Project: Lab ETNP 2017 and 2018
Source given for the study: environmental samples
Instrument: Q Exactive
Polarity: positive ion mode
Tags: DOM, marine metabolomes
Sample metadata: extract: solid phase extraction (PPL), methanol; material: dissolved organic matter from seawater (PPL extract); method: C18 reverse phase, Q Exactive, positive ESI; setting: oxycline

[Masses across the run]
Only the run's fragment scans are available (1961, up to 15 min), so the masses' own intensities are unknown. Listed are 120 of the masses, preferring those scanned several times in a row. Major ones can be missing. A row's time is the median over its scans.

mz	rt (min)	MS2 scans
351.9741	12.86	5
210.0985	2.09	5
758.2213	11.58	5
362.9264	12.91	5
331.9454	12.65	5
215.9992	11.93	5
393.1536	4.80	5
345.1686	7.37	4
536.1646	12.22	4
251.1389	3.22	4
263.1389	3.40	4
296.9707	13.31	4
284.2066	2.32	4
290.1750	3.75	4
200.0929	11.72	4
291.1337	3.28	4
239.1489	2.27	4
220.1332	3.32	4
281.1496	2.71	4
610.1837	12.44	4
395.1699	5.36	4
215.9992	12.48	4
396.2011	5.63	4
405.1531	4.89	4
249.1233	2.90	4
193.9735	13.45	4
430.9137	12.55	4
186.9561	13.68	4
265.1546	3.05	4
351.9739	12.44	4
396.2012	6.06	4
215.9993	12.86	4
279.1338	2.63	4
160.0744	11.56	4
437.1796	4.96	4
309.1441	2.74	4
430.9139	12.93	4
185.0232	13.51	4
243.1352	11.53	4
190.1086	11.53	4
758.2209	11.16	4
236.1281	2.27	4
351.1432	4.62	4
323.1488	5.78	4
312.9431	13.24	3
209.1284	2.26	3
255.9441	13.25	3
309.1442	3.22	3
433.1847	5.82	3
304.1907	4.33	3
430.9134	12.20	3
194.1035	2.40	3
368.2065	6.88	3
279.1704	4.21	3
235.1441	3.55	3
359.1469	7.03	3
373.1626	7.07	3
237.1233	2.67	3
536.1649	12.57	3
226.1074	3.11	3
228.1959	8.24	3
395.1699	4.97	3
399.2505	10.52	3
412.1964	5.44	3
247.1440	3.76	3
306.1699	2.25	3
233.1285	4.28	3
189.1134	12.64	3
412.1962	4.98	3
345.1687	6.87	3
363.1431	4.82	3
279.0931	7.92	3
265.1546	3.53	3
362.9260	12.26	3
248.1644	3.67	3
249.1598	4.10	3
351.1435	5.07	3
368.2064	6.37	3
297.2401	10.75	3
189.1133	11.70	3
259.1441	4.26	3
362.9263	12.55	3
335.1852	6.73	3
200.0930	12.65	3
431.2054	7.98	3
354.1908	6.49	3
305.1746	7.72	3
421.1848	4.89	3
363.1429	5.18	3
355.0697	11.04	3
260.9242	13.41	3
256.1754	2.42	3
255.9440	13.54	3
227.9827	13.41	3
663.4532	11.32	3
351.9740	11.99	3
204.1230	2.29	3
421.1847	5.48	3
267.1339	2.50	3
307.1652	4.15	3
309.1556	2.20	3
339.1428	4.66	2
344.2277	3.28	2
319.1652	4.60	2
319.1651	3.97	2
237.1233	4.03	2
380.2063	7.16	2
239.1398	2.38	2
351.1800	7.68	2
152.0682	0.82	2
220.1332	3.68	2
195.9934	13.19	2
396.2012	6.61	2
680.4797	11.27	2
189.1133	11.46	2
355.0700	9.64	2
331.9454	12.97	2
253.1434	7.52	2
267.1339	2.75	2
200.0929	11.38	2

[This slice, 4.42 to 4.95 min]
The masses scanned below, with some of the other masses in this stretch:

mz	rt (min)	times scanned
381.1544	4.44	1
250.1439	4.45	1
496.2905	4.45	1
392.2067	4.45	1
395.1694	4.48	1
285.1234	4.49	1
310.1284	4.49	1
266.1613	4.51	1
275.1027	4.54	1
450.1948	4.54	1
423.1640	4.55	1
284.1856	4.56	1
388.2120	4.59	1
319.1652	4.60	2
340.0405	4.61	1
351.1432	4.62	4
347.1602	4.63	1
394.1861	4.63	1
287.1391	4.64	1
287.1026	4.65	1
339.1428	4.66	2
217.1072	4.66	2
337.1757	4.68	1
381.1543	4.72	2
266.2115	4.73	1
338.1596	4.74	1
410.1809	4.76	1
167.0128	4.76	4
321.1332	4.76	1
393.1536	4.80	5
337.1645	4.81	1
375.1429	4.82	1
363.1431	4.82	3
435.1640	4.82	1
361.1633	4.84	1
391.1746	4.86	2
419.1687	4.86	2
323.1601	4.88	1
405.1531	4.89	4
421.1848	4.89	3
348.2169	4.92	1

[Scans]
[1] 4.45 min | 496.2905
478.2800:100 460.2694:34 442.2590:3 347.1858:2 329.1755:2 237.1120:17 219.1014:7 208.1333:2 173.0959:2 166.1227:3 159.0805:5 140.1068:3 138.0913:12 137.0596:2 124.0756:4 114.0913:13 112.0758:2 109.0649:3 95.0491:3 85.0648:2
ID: Composition C26H42NO8+; not identified further.
Peak formulas, by exact mass: 114.0913 C6H12NO+ | 138.0913 C8H12NO+ | 159.0805 C11H11O+ | 219.1014 C13H15O3+ | 237.1120 C13H17O4+ | 460.2694 C26H38NO6+ | 478.2800 C26H40NO7+

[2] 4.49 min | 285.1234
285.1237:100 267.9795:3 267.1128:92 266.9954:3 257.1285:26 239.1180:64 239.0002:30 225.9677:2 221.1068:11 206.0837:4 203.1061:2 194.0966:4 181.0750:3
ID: C16H17N2O3+; most likely C16H16N2O3 as [M+H]+. No structure assigned.
Peak formulas, by exact mass: 194.0966 C14H12N+ | 221.1068 C15H13N2+ | 239.1180 C15H15N2O+ | 257.1285 C15H17N2O2+ | 267.1128 C16H15N2O2+ | 285.1237 C16H17N2O3+ precursor
Ranked candidates for C16H16N2O3 [M+H]+: Fusarindole E, O=C(c1nccc2c1[nH]c1ccccc12)C(O)CCCO 0.06 | CC(O)CCc1nc(C(=O)O)cc2c1[nH]c1ccccc12 (in silico) 0.04 | not listed 0.90

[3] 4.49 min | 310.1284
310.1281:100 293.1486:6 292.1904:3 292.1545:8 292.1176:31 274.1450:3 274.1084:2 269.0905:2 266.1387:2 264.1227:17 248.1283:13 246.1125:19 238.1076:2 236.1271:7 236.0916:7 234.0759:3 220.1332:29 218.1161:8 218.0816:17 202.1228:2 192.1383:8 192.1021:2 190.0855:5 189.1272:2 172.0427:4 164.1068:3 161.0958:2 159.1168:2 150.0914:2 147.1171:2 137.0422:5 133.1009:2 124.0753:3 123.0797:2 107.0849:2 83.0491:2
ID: C15H20NO6+; most likely C15H19NO6 as [M+H]+. No structure assigned.
Peak formulas, by exact mass: 83.0491 C5H7O+ | 107.0849 C8H11+ | 123.0797 C8H11O+ | 124.0753 C7H10NO+ | 133.1009 C10H13+ | 147.1171 C11H15+ | 150.0914 C9H12NO+ | 159.1168 C12H15+ | 161.0958 C11H13O+ | 164.1068 C10H14NO+ | 189.1272 C13H17O+ | 190.0855 C11H12NO2+ | 192.1021 C11H14NO2+ | 192.1383 C12H18NO+ | 202.1228 C13H16NO+ | 218.0816 C12H12NO3+ | 220.1332 C13H18NO2+ | 234.0759 C12H12NO4+ | 236.0916 C12H14NO4+ | 238.1076 C12H16NO4+ | 246.1125 C14H16NO3+ | 248.1283 C14H18NO3+ | 264.1227 C14H18NO4+ | 266.1387 C14H20NO4+ | 274.1084 C15H16NO4+ | 292.1176 C15H18NO5+ | 310.1281 C15H20NO6+ precursor

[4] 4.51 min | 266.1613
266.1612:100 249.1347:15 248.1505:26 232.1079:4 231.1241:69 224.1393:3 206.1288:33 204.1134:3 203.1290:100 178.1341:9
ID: C12H20N5O2+; most likely C12H19N5O2 as [M+H]+. No structure assigned.
Peak formulas, by exact mass: 178.1341 C10H16N3+ | 203.1290 C11H15N4+ | 206.1288 C11H16N3O+ | 231.1241 C12H15N4O+ | 248.1505 C12H18N5O+ | 249.1347 C12H17N4O2+ | 266.1612 C12H20N5O2+ precursor

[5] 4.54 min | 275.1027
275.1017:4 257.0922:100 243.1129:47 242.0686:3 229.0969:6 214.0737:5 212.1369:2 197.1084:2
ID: Composition C14H15N2O4+; not identified further. May be an in-source fragment.
Peak formulas, by exact mass: 229.0969 C13H13N2O2+ | 257.0922 C14H13N2O3+ | 275.1017 C14H15N2O4+ precursor

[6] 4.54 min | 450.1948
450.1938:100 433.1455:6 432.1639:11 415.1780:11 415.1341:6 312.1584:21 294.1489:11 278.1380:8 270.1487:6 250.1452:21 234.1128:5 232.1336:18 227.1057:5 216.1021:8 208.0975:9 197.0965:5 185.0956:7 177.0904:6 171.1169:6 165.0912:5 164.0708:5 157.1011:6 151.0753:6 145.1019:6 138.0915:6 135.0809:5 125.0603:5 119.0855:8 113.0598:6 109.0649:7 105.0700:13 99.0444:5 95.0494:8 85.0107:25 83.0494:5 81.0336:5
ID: Small ions: 171.1169 C13H15+, 165.0912 C10H13O2+, 157.1011 C12H13+, 138.0915 C8H12NO+, 135.0809 C9H11O+, 125.0603 C7H9O2+, 119.0855 C9H11+, 113.0598 C6H9O2+, 109.0649 C7H9O+, 105.0700 C8H9+, 99.0444 C5H7O2+, 95.0494 C6H7O+, 83.0494 C5H7O+, 81.0336 C5H5O+.

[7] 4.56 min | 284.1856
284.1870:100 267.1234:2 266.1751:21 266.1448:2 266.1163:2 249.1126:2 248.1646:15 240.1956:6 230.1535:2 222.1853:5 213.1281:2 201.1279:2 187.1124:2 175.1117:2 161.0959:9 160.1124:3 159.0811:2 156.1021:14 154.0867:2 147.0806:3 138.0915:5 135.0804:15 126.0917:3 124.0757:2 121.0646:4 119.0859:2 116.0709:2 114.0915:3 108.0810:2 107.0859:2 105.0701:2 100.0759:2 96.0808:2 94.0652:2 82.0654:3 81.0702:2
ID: Composition C15H26NO4+; not identified further.
Peak formulas, by exact mass: 81.0702 C6H9+ | 82.0654 C5H8N+ | 94.0652 C6H8N+ | 96.0808 C6H10N+ | 100.0759 C5H10NO+ | 105.0701 C8H9+ | 107.0859 C8H11+ | 108.0810 C7H10N+ | 114.0915 C6H12NO+ | 116.0709 C5H10NO2+ | 119.0859 C9H11+ | 121.0646 C8H9O+ | 124.0757 C7H10NO+ | 126.0917 C7H12NO+ | 135.0804 C9H11O+ | 138.0915 C8H12NO+ | 147.0806 C10H11O+ | 154.0867 C8H12NO2+ | 156.1021 C8H14NO2+ | 175.1117 C12H15O+ | 187.1124 C13H15O+ | 201.1279 C14H17O+ | 213.1281 C15H17O+ | 222.1853 C14H24NO+ | 230.1535 C15H20NO+ | 240.1956 C14H26NO2+ | 248.1646 C15H22NO2+ | 266.1751 C15H24NO3+ | 284.1870 C15H26NO4+ precursor

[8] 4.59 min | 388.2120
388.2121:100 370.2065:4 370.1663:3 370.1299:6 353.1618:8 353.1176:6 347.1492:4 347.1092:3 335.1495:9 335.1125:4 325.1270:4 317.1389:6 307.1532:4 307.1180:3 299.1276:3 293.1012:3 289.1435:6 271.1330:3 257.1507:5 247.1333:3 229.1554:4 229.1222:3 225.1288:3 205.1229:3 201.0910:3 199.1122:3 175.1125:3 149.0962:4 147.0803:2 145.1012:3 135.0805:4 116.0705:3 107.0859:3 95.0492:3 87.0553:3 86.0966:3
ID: Small ions: 149.0962 C10H13O+, 145.1012 C11H13+, 135.0805 C9H11O+, 116.0705 C5H10NO2+, 107.0859 C8H11+, 95.0492 C6H7O+, 87.0553 C3H7N2O+, 86.0966 C5H12N+. Possible markers: 86.0966 (leucine or isoleucine immonium).

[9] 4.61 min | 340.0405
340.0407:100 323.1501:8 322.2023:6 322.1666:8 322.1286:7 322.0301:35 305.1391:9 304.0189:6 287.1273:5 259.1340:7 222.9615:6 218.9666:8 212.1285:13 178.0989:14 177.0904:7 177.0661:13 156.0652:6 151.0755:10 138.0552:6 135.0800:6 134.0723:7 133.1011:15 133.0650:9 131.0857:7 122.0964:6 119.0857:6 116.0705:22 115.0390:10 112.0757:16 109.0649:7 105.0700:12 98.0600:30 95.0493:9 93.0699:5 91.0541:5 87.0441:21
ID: Ranked ion formulas (unconfirmed): C8H16NNaO10P+ 0.63; C15H15ClNO4S+ 0.34. The first would be C8H16NO10P as [M+Na]+. Under C8H16NNaO10P+: fragments: 322.0301 C8H14NNaO9P+, 222.9615 C3H5NaO8P+, 218.9666 C4H5NaO7P+, 177.0661 C5H15NaO3P+, 156.0652 C7H10NO3+, 138.0552 C7H8NO2+, 116.0705 C5H10NO2+, 115.0390 C5H7O3+, 112.0757 C6H10NO+, 109.0649 C7H9O+, 105.0700 C8H9+, 98.0600 C5H8NO+, 95.0493 C6H7O+, 93.0699 C7H9+, 91.0541 C7H7+, 87.0441 C4H7O2+. Precursor loses H2O to 322.0301, 2 H2O to 304.0189.

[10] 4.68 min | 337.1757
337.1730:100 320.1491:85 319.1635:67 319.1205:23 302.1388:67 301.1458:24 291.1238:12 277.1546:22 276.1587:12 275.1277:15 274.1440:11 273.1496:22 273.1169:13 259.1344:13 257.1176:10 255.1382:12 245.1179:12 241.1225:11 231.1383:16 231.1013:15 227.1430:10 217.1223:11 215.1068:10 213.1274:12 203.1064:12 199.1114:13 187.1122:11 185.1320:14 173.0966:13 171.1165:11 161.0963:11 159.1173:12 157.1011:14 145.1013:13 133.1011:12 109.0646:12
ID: Precursor loses NH3 to 320.1491, H2O + NH3 to 302.1388, C2H4O2 to 277.1546. Small ions: 171.1165 C13H15+, 159.1173 C12H15+, 157.1011 C12H13+, 145.1013 C11H13+, 133.1011 C10H13+, 109.0646 C7H9O+.

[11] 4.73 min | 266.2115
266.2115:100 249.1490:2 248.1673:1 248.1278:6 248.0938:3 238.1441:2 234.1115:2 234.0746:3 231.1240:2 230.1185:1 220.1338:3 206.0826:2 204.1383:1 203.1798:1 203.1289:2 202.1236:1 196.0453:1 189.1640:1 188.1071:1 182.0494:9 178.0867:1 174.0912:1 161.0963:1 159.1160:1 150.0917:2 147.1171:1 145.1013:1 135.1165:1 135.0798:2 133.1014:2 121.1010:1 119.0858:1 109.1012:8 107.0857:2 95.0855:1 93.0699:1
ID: Best ion formula, uncertain: C16H28NO2+.

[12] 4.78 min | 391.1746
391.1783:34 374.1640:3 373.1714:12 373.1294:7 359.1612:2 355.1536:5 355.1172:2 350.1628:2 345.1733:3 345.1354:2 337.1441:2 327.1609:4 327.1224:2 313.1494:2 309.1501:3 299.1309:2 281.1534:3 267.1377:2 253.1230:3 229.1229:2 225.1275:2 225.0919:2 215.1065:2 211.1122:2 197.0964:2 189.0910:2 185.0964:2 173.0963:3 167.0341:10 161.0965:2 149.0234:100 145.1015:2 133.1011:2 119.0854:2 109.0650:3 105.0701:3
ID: C21H27O7+; most likely C21H26O7 as [M+H]+. No structure assigned.
Peak formulas, by exact mass: 149.0234 C8H5O3+ | 167.0341 C8H7O4+ | 355.1536 C21H23O5+ | 391.1783 C21H27O7+ precursor
Ranked candidates for C21H26O7 [M+H]+: Salvinorin B, COC(=O)C1CC(O)C(=O)C2C1(C)CCC1C(=O)OC(c3ccoc3)CC12C 0.24 | C=C1CC23CC1(O)CCC2C12C=COC(O1)C(C)(C(=O)OC)C2C3C(=O)OC 0.10 | CCOC(=O)C1CC(O)CC2C1C1CC3(OC(c4ccoc4)CC23C)C(=O)O1 0.06 | not listed 0.60

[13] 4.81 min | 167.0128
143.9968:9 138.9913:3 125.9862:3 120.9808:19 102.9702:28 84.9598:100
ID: Likely inorganic or metal-containing ion.

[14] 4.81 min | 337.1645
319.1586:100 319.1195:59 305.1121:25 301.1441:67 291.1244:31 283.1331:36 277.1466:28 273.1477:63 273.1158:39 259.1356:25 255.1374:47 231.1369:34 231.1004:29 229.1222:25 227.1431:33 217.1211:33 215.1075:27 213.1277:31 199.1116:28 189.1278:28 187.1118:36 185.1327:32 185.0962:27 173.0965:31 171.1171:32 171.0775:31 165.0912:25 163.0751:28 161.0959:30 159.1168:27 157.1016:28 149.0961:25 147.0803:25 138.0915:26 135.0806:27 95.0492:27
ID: Precursor loses 2 H2O to 301.1441, 3 H2O to 283.1331, CH2O2 + H2O to 273.1477, C6H12O6 to 157.1016. Small ions: 171.1171 C13H15+, 165.0912 C10H13O2+, 159.1168 C12H15+, 157.1016 C12H13+, 149.0961 C10H13O+, 138.0915 C8H12NO+, 135.0806 C9H11O+, 95.0492 C6H7O+.

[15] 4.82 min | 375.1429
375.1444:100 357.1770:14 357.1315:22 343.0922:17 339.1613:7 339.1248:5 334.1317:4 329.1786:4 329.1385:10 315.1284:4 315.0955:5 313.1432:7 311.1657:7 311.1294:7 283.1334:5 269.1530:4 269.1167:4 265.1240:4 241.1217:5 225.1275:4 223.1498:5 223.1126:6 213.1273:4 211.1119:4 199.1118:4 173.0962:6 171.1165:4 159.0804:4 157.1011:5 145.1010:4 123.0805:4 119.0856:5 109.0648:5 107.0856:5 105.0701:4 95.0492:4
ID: Composition C20H23O7+; not identified further. This scan alone may not settle the call.
Peak formulas, by exact mass: 95.0492 C6H7O+ | 105.0701 C8H9+ | 107.0856 C8H11+ | 109.0648 C7H9O+ | 119.0856 C9H11+ | 123.0805 C8H11O+ | 145.1010 C11H13+ | 157.1011 C12H13+ | 159.0804 C11H11O+ | 171.1165 C13H15+ | 173.0962 C12H13O+ | 199.1118 C14H15O+ | 211.1119 C15H15O+ | 213.1273 C15H17O+ | 223.1126 C16H15O+ | 225.1275 C16H17O+ | 241.1217 C16H17O2+ | 269.1167 C17H17O3+ | 269.1530 C18H21O2+ | 283.1334 C18H19O3+ | 313.1432 C19H21O4+ | 329.1385 C19H21O5+ | 375.1444 C20H23O7+ precursor

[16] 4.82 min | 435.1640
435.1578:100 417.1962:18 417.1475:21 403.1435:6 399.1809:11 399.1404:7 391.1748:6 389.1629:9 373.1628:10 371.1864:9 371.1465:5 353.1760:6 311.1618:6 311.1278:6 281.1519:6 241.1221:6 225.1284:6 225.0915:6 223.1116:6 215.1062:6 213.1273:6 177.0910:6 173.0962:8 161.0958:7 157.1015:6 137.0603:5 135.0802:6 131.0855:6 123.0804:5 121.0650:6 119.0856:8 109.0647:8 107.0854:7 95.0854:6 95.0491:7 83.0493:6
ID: Precursor loses CO2 to 391.1748. Small ions: 157.1015 C12H13+, 137.0603 C8H9O2+, 135.0802 C9H11O+, 131.0855 C10H11+, 123.0804 C8H11O+, 121.0650 C8H9O+, 119.0856 C9H11+, 109.0647 C7H9O+, 107.0854 C8H11+, 95.0854 C7H11+, 95.0491 C6H7O+, 83.0493 C5H7O+.

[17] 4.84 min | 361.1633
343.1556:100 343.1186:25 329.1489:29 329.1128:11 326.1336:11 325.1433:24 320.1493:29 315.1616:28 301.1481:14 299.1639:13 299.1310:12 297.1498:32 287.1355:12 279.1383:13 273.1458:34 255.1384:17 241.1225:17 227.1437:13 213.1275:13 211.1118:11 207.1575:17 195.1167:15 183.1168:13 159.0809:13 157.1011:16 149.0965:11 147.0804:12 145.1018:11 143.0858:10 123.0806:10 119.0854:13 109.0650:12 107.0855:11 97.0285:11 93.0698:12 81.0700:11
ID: Precursor loses 2 H2O to 325.1433. Small ions: 157.1011 C12H13+, 149.0965 C10H13O+, 143.0858 C11H11+, 123.0806 C8H11O+, 119.0854 C9H11+, 109.0650 C7H9O+, 107.0855 C8H11+, 97.0285 C5H5O2+, 93.0698 C7H9+, 81.0700 C6H9+.

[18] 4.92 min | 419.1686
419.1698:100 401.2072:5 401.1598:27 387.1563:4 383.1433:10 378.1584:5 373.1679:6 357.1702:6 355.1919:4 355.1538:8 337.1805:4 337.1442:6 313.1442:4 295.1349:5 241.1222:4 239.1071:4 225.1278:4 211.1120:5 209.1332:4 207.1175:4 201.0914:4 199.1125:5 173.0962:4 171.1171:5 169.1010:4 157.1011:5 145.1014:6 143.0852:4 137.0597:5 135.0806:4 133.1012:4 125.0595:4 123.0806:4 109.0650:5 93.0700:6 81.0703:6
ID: Best ion formula, uncertain: C22H27O8+. This scan alone may not settle the call.
Peak formulas, by exact mass: 81.0703 C6H9+ | 93.0700 C7H9+ | 109.0650 C7H9O+ | 123.0806 C8H11O+ | 125.0595 C7H9O2+ | 133.1012 C10H13+ | 135.0806 C9H11O+ | 137.0597 C8H9O2+ | 143.0852 C11H11+ | 145.1014 C11H13+ | 157.1011 C12H13+ | 169.1010 C13H13+ | 171.1171 C13H15+ | 173.0962 C12H13O+ | 199.1125 C14H15O+ | 201.0914 C13H13O2+ | 207.1175 C16H15+ | 209.1332 C16H17+ | 211.1120 C15H15O+ | 225.1278 C16H17O+ | 239.1071 C16H15O2+ | 241.1222 C16H17O2+ | 313.1442 C19H21O4+ | 337.1442 C21H21O4+ | 355.1538 C21H23O5+ | 357.1702 C21H25O5+ | 401.1598 C22H25O7+ | 419.1698 C22H27O8+ precursor

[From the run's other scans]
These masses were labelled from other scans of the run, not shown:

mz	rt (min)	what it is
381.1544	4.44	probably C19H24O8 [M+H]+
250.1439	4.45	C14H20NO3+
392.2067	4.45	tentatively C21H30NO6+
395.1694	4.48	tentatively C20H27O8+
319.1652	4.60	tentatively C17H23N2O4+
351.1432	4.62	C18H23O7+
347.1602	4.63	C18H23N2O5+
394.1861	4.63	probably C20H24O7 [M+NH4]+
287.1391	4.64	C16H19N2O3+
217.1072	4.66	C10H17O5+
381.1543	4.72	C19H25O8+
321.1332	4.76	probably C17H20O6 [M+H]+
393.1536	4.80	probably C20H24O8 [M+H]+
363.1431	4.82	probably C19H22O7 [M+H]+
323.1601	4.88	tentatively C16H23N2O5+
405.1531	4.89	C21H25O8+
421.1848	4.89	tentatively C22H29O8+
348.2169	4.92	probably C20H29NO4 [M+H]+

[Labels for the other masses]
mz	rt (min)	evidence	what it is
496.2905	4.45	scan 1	C26H42NO8+
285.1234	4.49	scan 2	probably C16H16N2O3 [M+H]+
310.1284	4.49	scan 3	probably C15H19NO6 [M+H]+
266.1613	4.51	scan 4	probably C12H19N5O2 [M+H]+
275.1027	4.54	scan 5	C14H15N2O4+
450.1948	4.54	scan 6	unassigned
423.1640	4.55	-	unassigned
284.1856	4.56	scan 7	C15H26NO4+
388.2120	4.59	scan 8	unassigned
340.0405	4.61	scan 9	unassigned
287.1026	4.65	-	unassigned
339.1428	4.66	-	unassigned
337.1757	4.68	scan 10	unassigned
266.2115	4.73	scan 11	tentatively C16H28NO2+
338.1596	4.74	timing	probably [M+NH4]+ of the molecule that gives 321.1332 (C17H20O6)
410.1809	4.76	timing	probably [M+NH4]+ of the molecule that gives 393.1536 (C20H24O8)
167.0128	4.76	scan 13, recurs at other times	probably an inorganic or metal-containing ion (perhaps background, or a peak's tail)
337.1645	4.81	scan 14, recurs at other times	unassigned (perhaps background, or a peak's tail)
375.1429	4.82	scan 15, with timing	probably [M+H-H2O]+ of the molecule that gives 393.1536 (C20H24O8)
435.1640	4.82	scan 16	unassigned
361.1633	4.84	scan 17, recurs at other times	unassigned (perhaps background, or a peak's tail)
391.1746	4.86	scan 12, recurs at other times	probably C21H26O7 [M+H]+ (perhaps background, or a peak's tail)
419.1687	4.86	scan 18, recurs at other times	tentatively C22H27O8+ (perhaps background, or a peak's tail)

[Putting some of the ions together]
- At 4.76 min, 2 masses probably come from one molecule, C17H20O6: 321.1332 [M+H]+ and 338.1596 [M+NH4]+.
- At 4.80 min, 3 masses probably come from one molecule, C20H24O8: 393.1536 [M+H]+, 410.1809 [M+NH4]+ and 375.1429 [M+H-H2O]+.